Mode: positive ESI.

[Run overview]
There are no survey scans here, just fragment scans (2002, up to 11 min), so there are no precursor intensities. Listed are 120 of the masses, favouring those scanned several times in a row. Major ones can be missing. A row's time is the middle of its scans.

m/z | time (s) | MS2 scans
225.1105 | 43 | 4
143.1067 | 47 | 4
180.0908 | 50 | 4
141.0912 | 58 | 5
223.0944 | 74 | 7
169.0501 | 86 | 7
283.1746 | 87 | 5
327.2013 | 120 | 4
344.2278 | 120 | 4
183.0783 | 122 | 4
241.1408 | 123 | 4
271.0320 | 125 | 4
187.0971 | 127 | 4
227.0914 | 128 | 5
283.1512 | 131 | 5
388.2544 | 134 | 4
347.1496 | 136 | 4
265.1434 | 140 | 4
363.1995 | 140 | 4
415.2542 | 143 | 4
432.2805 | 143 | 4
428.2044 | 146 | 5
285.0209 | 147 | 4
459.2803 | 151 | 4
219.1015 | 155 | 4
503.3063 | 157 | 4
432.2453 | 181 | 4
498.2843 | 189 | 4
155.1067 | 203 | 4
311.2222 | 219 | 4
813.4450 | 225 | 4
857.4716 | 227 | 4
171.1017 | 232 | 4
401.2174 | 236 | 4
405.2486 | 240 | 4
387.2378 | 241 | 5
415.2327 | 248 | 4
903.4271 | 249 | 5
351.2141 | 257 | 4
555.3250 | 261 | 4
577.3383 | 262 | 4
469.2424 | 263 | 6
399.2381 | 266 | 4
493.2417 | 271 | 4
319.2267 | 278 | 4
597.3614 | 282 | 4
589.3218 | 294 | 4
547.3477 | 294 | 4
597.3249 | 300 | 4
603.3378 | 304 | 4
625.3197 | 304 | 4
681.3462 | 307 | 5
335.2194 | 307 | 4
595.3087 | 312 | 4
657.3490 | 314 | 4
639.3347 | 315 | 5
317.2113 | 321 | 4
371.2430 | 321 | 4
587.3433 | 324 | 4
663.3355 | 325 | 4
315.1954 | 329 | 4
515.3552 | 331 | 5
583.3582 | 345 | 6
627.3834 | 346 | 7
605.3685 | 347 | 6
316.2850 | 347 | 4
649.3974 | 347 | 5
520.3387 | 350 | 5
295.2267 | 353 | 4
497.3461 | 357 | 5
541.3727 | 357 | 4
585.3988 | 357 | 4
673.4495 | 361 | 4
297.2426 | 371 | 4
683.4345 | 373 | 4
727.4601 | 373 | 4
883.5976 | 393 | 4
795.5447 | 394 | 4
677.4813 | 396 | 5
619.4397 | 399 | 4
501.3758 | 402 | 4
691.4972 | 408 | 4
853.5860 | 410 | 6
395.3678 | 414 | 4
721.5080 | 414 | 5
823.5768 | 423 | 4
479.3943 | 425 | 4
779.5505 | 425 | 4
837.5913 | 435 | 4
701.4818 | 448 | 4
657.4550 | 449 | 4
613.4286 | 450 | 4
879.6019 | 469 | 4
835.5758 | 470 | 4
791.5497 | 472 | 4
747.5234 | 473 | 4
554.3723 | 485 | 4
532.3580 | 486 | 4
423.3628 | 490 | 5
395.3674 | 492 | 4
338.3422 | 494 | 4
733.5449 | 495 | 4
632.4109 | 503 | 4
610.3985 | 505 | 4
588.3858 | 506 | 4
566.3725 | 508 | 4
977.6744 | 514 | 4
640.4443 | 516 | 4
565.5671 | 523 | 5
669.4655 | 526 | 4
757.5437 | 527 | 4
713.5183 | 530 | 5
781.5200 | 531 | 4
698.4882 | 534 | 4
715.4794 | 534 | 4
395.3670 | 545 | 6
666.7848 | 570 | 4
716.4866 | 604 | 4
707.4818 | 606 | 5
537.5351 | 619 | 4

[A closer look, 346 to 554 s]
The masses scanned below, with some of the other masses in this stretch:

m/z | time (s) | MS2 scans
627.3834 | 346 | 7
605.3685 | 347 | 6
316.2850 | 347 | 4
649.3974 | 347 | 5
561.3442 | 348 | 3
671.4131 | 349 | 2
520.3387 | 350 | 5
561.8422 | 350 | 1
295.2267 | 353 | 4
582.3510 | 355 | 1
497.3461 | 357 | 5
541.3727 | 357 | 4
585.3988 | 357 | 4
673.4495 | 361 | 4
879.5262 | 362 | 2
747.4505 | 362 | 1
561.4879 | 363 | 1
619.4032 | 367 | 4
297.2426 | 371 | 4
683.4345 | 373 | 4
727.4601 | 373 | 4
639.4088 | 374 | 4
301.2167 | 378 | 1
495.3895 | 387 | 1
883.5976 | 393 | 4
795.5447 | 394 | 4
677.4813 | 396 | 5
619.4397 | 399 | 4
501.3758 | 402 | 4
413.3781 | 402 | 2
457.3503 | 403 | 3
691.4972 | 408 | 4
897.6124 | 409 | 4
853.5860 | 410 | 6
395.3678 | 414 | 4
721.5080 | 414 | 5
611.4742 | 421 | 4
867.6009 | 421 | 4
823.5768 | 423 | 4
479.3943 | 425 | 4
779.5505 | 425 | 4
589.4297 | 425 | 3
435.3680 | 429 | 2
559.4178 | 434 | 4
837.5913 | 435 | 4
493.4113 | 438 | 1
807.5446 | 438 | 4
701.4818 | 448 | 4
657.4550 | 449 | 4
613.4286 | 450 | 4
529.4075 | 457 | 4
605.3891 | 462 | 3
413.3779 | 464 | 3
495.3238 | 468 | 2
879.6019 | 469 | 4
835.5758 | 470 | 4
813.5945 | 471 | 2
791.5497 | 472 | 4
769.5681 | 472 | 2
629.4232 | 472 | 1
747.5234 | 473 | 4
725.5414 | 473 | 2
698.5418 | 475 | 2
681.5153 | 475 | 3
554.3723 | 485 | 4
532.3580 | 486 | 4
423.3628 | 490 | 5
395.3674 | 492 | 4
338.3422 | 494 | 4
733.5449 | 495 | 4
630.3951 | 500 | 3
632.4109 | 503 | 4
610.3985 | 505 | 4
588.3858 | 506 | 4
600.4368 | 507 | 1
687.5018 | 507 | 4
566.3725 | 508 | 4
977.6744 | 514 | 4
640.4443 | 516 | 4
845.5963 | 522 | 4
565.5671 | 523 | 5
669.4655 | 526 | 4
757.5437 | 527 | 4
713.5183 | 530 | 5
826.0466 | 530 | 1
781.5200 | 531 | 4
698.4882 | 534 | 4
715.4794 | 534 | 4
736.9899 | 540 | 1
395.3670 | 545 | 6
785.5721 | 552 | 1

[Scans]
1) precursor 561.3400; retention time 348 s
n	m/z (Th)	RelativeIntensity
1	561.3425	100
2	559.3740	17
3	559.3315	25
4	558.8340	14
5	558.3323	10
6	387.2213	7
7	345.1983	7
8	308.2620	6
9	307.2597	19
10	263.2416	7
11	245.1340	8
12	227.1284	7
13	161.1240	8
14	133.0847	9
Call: Ion formula probably C32H49O8+. A better scan would help confirm this.

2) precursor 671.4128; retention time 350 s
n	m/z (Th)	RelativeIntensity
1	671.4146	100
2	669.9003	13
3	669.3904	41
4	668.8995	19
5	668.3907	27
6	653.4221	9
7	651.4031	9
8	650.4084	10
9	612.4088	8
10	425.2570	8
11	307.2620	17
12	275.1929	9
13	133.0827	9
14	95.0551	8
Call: Ion formula probably C37H60NaO9+. A better scan would help confirm this.

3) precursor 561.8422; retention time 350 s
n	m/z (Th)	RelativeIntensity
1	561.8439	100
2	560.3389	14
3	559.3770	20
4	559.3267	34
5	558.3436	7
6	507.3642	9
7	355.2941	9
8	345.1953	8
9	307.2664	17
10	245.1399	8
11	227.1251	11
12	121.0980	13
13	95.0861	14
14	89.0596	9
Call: Fragments with one fitting formula: 95.0861 C7H11+, 89.0596 C4H9O2+. Commonly read as 89.0596 (polyethylene glycol unit), though other structures fit. No formula scored well. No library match.

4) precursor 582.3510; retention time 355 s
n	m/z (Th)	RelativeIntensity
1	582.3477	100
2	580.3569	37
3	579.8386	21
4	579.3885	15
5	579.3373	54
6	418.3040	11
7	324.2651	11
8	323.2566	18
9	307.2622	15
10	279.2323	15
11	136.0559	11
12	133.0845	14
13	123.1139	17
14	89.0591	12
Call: Fragments with one fitting formula: 89.0591 C4H9O2+. Commonly read as 89.0591 (polyethylene glycol unit), though other structures fit. No formula scored well. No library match.

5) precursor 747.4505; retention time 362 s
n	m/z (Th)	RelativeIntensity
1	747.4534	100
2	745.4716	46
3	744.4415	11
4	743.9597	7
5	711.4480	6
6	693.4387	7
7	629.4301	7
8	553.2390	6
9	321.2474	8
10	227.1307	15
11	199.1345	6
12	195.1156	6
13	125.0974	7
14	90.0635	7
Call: No formula scored well. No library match.

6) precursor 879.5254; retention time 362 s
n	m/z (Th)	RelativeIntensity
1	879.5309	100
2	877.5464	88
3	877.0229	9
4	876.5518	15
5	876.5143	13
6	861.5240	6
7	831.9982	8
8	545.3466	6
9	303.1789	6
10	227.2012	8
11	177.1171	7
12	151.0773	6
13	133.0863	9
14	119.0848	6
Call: Fragments with one fitting formula: 133.0863 C6H13O3+, 119.0848 C9H11+. No formula scored well. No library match.

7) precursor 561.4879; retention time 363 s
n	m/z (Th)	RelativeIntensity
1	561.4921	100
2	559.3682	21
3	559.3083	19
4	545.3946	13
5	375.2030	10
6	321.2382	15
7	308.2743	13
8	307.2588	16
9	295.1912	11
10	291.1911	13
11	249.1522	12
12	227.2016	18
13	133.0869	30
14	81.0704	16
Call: Fragments with one fitting formula: 81.0704 C6H9+. No formula scored well. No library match.

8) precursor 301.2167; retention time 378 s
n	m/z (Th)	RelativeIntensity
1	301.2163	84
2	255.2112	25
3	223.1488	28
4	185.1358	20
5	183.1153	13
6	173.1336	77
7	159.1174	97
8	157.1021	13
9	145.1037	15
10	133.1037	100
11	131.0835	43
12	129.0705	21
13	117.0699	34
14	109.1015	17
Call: Composition C20H29O2+; not identified further.

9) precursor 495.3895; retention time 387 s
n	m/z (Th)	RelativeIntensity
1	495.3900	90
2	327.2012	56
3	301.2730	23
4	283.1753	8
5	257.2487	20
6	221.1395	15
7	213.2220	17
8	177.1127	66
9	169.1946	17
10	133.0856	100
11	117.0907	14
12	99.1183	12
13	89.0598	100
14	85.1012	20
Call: C26H55O8+; most likely C26H54O8 as [M+H]+. No structure assigned. Likely class: Organooxygen compounds.
Assigned peaks:
- 85.1012 C6H13+
- 89.0598 C4H9O2+
- 117.0907 C6H13O2+
- 133.0856 C6H13O3+
- 169.1946 C12H25+
- 177.1127 C8H17O4+
- 283.1753 C12H27O7+
- 301.2730 C18H37O3+
- 327.2012 C14H31O8+
- 495.3900 C26H55O8+ precursor
Chance of each structure for C26H54O8 [M+H]+:
- Dodecylheptaglycol, CCCCCCCCCCCCOCCOCCOCCOCCOCCOCCOCCO (0.48)
- other (0.52)

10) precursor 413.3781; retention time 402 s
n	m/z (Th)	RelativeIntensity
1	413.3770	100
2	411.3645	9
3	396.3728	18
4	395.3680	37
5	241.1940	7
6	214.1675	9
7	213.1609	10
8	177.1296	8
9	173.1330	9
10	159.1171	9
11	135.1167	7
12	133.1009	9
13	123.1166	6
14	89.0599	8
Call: Composition C29H49O+; not identified further. Likely class: Steroids and steroid derivatives.
Assigned peaks:
- 123.1166 C9H15+
- 133.1009 C10H13+
- 135.1167 C10H15+
- 159.1171 C12H15+
- 173.1330 C13H17+
- 241.1940 C18H25+
- 395.3680 C29H47+ loss of H2O
- 413.3770 C29H49O+ precursor
Chance of each structure for C29H48O [M+H]+:
- CC(C)CCCC(C)C1CCC2C3=CC=C4C(C)(C)C(O)CCC4(C)C3CCC21C (0.19)
- CC(C)CCCC(C)C1CCC2C3=CC=C4CCC(O)CCC4(C)C(CCC21C)C3 (0.07)
- other (0.74)

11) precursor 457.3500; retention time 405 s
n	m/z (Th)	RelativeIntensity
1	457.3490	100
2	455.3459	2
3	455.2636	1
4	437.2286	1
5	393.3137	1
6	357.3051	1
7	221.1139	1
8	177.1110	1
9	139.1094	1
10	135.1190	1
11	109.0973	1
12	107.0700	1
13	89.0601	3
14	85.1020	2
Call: Fragments with one fitting formula: 107.0700 C4H11O3+, 89.0601 C4H9O2+. Commonly read as 89.0601 (polyethylene glycol unit), though other structures fit. No formula scored well. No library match.

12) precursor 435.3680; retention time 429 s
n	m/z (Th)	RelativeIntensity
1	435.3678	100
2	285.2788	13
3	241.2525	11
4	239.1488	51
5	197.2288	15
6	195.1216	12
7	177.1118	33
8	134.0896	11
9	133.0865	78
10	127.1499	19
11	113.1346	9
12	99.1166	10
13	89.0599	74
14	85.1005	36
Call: C24H51O6+; most likely C24H50O6 as [M+H]+. No structure assigned. Likely class: Organooxygen compounds.
Assigned peaks:
- 85.1005 C6H13+
- 99.1166 C7H15+
- 195.1216 C8H19O5+
- 239.1488 C10H23O6+
- 241.2525 C16H33O+
- 285.2788 C18H37O2+
- 435.3678 C24H51O6+ precursor
Chance of each structure for C24H50O6 [M+H]+:
- CCCCCCCCCCCCCCOCCOCCOCCOCCOCCO (0.47)
- other (0.53)

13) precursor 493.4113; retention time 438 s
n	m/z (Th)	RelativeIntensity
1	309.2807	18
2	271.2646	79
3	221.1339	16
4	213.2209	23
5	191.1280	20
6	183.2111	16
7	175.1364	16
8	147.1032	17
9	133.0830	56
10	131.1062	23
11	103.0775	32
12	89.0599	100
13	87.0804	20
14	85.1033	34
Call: Ion formula probably C27H57O7+. A better scan would help confirm this.

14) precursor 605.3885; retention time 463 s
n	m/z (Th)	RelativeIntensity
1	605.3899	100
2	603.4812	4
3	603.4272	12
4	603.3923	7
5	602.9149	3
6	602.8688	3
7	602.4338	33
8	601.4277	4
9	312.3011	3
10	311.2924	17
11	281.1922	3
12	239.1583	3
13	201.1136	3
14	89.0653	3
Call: No formula scored well. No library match.

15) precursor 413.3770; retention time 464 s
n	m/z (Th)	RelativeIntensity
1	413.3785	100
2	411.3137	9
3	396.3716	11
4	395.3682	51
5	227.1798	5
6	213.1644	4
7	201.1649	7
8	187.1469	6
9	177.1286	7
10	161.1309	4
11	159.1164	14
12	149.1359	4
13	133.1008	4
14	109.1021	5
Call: Composition C29H49O+; not identified further.
Assigned peaks:
- 133.1008 C10H13+
- 159.1164 C12H15+
- 187.1469 C14H19+
- 213.1644 C16H21+
- 227.1798 C17H23+
- 395.3682 C29H47+ loss of H2O
- 413.3785 C29H49O+ precursor
Chance of each structure for C29H48O [M+H]+:
- 4,4-dimethyl-8,14-cholestadien-3beta-ol, CC(C)CCCC(C)C1CC=C2C3=C(CCC21C)C1(C)CCC(O)C(C)(C)C1CC3 (0.08)
- C=C1CCC(O)CC1=CC(C)=C1CCCC2(C)C1CCC2C(C)CCC(C)C(C)C (0.04)
- other (0.88)

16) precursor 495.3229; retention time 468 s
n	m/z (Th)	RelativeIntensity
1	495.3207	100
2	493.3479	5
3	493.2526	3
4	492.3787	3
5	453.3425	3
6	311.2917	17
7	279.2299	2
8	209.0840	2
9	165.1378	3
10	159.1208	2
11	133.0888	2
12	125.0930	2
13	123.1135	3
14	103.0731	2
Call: Fragments with one fitting formula: 165.1378 C10H17N2+. No formula scored well. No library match.

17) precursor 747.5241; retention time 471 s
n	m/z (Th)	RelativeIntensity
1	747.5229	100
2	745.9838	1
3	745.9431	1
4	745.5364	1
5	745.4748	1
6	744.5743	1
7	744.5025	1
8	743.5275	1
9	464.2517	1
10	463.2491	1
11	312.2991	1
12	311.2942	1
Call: Ion formula probably C38H76NaO12+.

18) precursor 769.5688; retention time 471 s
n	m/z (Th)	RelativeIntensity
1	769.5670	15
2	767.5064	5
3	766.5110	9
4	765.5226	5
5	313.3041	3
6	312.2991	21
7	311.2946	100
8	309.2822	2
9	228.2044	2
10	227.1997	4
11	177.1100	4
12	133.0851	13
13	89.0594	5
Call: C40H81O13+; most likely C40H80O13 as [M+H]+. No structure assigned. A better scan would help confirm this.
Assigned peaks:
- 89.0594 C4H9O2+
- 133.0851 C6H13O3+
- 311.2946 C20H39O2+
- 769.5670 C40H81O13+ precursor
Chance of each structure for C40H80O13 [M+H]+:
- CCCCCCCCCCCCCCCCCC(=O)OCCOCCOCCOCCOCCOCCOCCOCCOCCOCCOCCO (0.38)
- other (0.62)

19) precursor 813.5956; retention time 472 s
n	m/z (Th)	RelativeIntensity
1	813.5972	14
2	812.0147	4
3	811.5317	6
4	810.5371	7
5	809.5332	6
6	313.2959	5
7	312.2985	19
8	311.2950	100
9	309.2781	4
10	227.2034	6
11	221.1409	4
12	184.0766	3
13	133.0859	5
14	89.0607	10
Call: Tentatively CCCCCCCCCCCCCCCCCC(=O)OCCOCCOCCOCCOCCOCCOCCOCCOCCOCCOCCOCCO or a related isomer (C42H84O14, [M+H]+). A better scan would help confirm this.
Assigned peaks:
- 133.0859 C6H13O3+
- 311.2950 C20H39O2+
- 813.5972 C42H85O14+ precursor

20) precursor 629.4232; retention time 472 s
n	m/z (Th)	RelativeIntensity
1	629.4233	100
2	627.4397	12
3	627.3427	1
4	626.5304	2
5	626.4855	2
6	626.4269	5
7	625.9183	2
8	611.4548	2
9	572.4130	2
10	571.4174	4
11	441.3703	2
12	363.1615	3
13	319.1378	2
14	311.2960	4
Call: Ion formula probably C32H62NaO10+. This spectrum alone may not be enough to confirm it.

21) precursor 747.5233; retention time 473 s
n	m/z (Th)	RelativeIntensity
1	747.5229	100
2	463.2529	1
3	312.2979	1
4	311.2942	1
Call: Ion formula probably C38H76NaO12+. A better scan would help confirm this.

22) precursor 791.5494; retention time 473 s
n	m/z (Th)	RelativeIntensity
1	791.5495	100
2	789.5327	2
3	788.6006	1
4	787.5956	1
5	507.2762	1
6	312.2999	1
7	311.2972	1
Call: Comes out with scan 18, and together they fit one molecule, C40H80O13, as [M+H]+ there and [M+Na]+ here. The ion is then C40H80NaO13+.

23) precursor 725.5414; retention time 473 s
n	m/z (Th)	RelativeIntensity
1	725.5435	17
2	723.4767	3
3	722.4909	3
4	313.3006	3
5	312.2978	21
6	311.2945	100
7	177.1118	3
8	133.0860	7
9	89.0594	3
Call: Ion formula probably C38H77O12+. This ion alone may not settle the call.
Assigned peaks:
- 133.0860 C6H13O3+
- 311.2945 C20H39O2+
- 725.5435 C38H77O12+ precursor

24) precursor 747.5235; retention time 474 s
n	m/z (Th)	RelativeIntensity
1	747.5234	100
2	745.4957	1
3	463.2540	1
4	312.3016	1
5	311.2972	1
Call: Ion formula probably C38H76NaO12+. A better scan would help confirm this.

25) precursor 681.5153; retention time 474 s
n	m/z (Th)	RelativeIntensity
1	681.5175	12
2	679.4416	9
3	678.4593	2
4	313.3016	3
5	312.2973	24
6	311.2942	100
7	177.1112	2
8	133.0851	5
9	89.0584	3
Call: C36H73O11+; most likely C36H72O11 as [M+H]+. No structure assigned. A better scan would help confirm this.
Assigned peaks:
- 133.0851 C6H13O3+
- 311.2942 C20H39O2+
- 681.5175 C36H73O11+ precursor
Chance of each structure for C36H72O11 [M+H]+:
- CCCCCCCCCCCCCCCCCC(=O)OCCOCCOCCOCCOCCOCCOCCOCCOCCO (0.28)
- other (0.72)

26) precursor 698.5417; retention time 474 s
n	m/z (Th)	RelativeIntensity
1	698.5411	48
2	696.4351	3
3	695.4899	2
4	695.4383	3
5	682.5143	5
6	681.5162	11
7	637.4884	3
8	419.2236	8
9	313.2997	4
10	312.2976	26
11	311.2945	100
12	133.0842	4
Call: Elutes with scan 25, and the two masses fit one molecule, C36H72O11, as [M+H]+ there and [M+NH4]+ here. The ion is then C36H76NO11+.
Assigned peaks:
- 311.2945 C20H39O2+
- 681.5162 C36H73O11+ loss of NH3
- 698.5411 C36H76NO11+ precursor

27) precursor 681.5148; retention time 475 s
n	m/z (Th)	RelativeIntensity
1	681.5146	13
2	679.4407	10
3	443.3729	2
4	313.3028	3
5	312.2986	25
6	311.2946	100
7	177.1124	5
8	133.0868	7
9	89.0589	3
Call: C36H73O11+; most likely C36H72O11 as [M+H]+. No structure assigned. Likely class: Fatty Acyls.
Assigned peaks:
- 177.1124 C8H17O4+
- 311.2946 C20H39O2+
- 681.5146 C36H73O11+ precursor
Chance of each structure for C36H72O11 [M+H]+:
- CCCCCCCCCCCCCCCCCC(=O)OCCOCCOCCOCCOCCOCCOCCOCCOCCO (0.47)
- other (0.53)

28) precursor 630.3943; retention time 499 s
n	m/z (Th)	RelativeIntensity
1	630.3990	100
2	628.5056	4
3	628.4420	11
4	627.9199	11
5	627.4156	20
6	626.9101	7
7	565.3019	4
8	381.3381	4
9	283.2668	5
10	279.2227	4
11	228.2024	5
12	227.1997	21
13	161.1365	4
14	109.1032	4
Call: No formula scored well. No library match.

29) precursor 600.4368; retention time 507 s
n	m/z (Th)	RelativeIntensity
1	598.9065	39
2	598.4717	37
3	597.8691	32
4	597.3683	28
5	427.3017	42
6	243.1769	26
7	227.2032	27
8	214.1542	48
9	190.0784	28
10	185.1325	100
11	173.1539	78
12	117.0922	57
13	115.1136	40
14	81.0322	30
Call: Fragments with one fitting formula: 173.1539 C10H21O2+. No formula scored well. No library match.

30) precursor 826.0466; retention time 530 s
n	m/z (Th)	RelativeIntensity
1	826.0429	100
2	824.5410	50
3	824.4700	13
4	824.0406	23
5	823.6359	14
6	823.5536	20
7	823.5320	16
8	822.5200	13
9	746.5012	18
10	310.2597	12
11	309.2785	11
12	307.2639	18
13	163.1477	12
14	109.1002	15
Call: Fragments with one fitting formula: 163.1477 C12H19+, 109.1002 C8H13+. No formula scored well. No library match.

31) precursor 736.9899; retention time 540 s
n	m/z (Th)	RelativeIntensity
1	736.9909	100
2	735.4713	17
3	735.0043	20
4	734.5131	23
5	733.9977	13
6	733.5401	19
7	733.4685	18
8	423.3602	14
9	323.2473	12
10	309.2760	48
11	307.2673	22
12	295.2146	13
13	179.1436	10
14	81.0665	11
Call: No formula scored well. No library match.

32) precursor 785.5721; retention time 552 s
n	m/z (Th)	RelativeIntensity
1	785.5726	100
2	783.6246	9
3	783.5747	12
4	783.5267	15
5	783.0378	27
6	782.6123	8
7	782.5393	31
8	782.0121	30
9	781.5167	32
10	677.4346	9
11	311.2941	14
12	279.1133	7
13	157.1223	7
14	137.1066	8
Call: Fragments with one fitting formula: 157.1223 C9H17O2+, 137.1066 C8H13N2+. No formula scored well. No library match.

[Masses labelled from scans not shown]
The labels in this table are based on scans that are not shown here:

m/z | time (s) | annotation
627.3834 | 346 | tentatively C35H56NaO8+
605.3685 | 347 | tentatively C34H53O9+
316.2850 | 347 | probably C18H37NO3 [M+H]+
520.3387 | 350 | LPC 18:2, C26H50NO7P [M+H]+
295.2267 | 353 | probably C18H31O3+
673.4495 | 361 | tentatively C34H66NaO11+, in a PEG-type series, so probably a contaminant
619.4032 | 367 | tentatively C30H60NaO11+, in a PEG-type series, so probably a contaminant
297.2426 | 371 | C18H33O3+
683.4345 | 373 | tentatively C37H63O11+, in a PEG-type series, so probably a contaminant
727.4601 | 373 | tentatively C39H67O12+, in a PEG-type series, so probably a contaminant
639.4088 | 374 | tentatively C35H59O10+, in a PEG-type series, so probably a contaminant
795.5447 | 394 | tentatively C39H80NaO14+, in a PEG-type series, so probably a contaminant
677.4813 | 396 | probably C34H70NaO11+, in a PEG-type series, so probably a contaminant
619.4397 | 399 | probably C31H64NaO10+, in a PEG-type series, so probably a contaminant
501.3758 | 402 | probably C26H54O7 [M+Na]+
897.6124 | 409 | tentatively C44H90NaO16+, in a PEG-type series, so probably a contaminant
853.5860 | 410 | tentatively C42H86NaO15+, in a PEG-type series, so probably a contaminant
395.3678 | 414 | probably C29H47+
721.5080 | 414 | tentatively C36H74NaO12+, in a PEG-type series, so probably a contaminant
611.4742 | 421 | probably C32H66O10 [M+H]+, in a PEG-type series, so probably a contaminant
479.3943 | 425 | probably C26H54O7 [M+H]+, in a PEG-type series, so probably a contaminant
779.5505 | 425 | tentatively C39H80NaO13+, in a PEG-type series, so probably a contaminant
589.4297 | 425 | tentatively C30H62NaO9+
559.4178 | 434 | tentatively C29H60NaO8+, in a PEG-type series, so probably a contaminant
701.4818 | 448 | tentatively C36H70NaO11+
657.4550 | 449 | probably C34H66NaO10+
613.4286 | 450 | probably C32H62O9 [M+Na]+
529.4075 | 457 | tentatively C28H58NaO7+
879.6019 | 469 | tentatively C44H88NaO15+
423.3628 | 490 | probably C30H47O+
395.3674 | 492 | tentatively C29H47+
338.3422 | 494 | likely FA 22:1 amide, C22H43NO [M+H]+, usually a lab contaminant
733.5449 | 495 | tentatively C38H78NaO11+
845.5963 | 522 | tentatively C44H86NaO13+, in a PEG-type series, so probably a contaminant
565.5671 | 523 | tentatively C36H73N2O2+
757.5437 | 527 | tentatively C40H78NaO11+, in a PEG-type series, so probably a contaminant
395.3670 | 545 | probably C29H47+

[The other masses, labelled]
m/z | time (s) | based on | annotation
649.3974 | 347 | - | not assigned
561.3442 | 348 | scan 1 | tentatively C32H49O8+
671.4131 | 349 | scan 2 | tentatively C37H60NaO9+
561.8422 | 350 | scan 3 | not assigned
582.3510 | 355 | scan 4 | not assigned
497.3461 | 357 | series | probably a PEG-type polymer or detergent, one of a series with steps of C2H4O
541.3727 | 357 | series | probably a PEG-type polymer or detergent, one of a series with steps of C2H4O
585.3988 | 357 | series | probably a PEG-type polymer or detergent, one of a series with steps of C2H4O
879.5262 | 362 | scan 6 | not assigned
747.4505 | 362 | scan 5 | not assigned
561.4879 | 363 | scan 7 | not assigned
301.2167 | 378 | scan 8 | probably C20H29O2+
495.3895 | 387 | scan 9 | probably C26H54O8 [M+H]+
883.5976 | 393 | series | probably a PEG-type polymer or detergent, one of a series with steps of C2H4O
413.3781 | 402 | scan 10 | C29H49O+
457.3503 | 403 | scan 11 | not assigned
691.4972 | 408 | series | probably a PEG-type polymer or detergent, one of a series with steps of C2H4O
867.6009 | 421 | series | probably a PEG-type polymer or detergent, one of a series with steps of C2H4O
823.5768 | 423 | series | probably a PEG-type polymer or detergent, one of a series with steps of C2H4O
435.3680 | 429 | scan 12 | probably C24H50O6 [M+H]+, in a PEG-type series, so probably a contaminant
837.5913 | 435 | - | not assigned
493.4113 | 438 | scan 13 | tentatively C27H57O7+
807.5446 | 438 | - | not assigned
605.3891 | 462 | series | probably a PEG-type polymer or detergent, one of a series with steps of C2H4O
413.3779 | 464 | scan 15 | C29H49O+
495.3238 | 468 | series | probably a PEG-type polymer or detergent, one of a series with steps of C2H4O
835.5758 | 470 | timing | probably [M+Na]+ of the molecule that gives 813.5945 (C42H84O14), usually a lab contaminant
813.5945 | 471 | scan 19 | tentatively CCCCCCCCCCCCCCCCCC(=O)OCCOCCOCCOCCOCCOCCOCCOCCOCCOCCOCCOCCO or an isomer, C42H84O14 [M+H]+, usually a lab contaminant
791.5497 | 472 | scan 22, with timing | probably [M+Na]+ of the molecule that gives 769.5681 (C40H80O13)
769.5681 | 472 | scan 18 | probably C40H80O13 [M+H]+
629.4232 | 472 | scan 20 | tentatively C32H62NaO10+
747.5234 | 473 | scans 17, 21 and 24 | tentatively C38H76NaO12+
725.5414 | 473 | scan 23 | tentatively C38H77O12+
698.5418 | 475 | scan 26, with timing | probably [M+NH4]+ of the molecule that gives 681.5153 (C36H72O11)
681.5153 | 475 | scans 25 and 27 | probably C36H72O11 [M+H]+
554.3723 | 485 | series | probably a PEG-type polymer or detergent, one of a series with steps of C2H4O
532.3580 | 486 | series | probably a PEG-type polymer or detergent, one of a series with steps of C2H4O
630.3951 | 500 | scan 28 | not assigned
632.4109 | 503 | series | probably a PEG-type polymer or detergent, one of a series with steps of C2H4O
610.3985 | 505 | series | probably a PEG-type polymer or detergent, one of a series with steps of C2H4O
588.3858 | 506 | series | probably a PEG-type polymer or detergent, one of a series with steps of C2H4O
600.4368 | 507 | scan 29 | not assigned
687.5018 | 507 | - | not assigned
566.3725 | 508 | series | probably a PEG-type polymer or detergent, one of a series with steps of C2H4O
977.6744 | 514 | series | probably a PEG-type polymer or detergent, one of a series with steps of C2H4O
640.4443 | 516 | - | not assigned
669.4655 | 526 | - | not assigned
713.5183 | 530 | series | probably a PEG-type polymer or detergent, one of a series with steps of C2H4O
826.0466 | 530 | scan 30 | not assigned
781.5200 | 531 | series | probably a PEG-type polymer or detergent, one of a series with steps of C2H4O
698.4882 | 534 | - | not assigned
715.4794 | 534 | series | probably a PEG-type polymer or detergent, one of a series with steps of C2H4O
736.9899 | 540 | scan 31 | not assigned
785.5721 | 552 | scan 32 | not assigned

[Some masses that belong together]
- At 471 s, 2 masses probably come from one molecule, tentatively CCCCCCCCCCCCCCCCCC(=O)OCCOCCOCCOCCOCCOCCOCCOCCOCCOCCOCCOCCO or an isomer (C42H84O14), usually a lab contaminant: 813.5945 [M+H]+ and 835.5758 [M+Na]+.
- At 472 s, 2 masses probably come from one molecule, C40H80O13: 769.5681 [M+H]+ and 791.5497 [M+Na]+.
- At 475 s, 2 masses probably come from one molecule, C36H72O11: 681.5153 [M+H]+ and 698.5418 [M+NH4]+.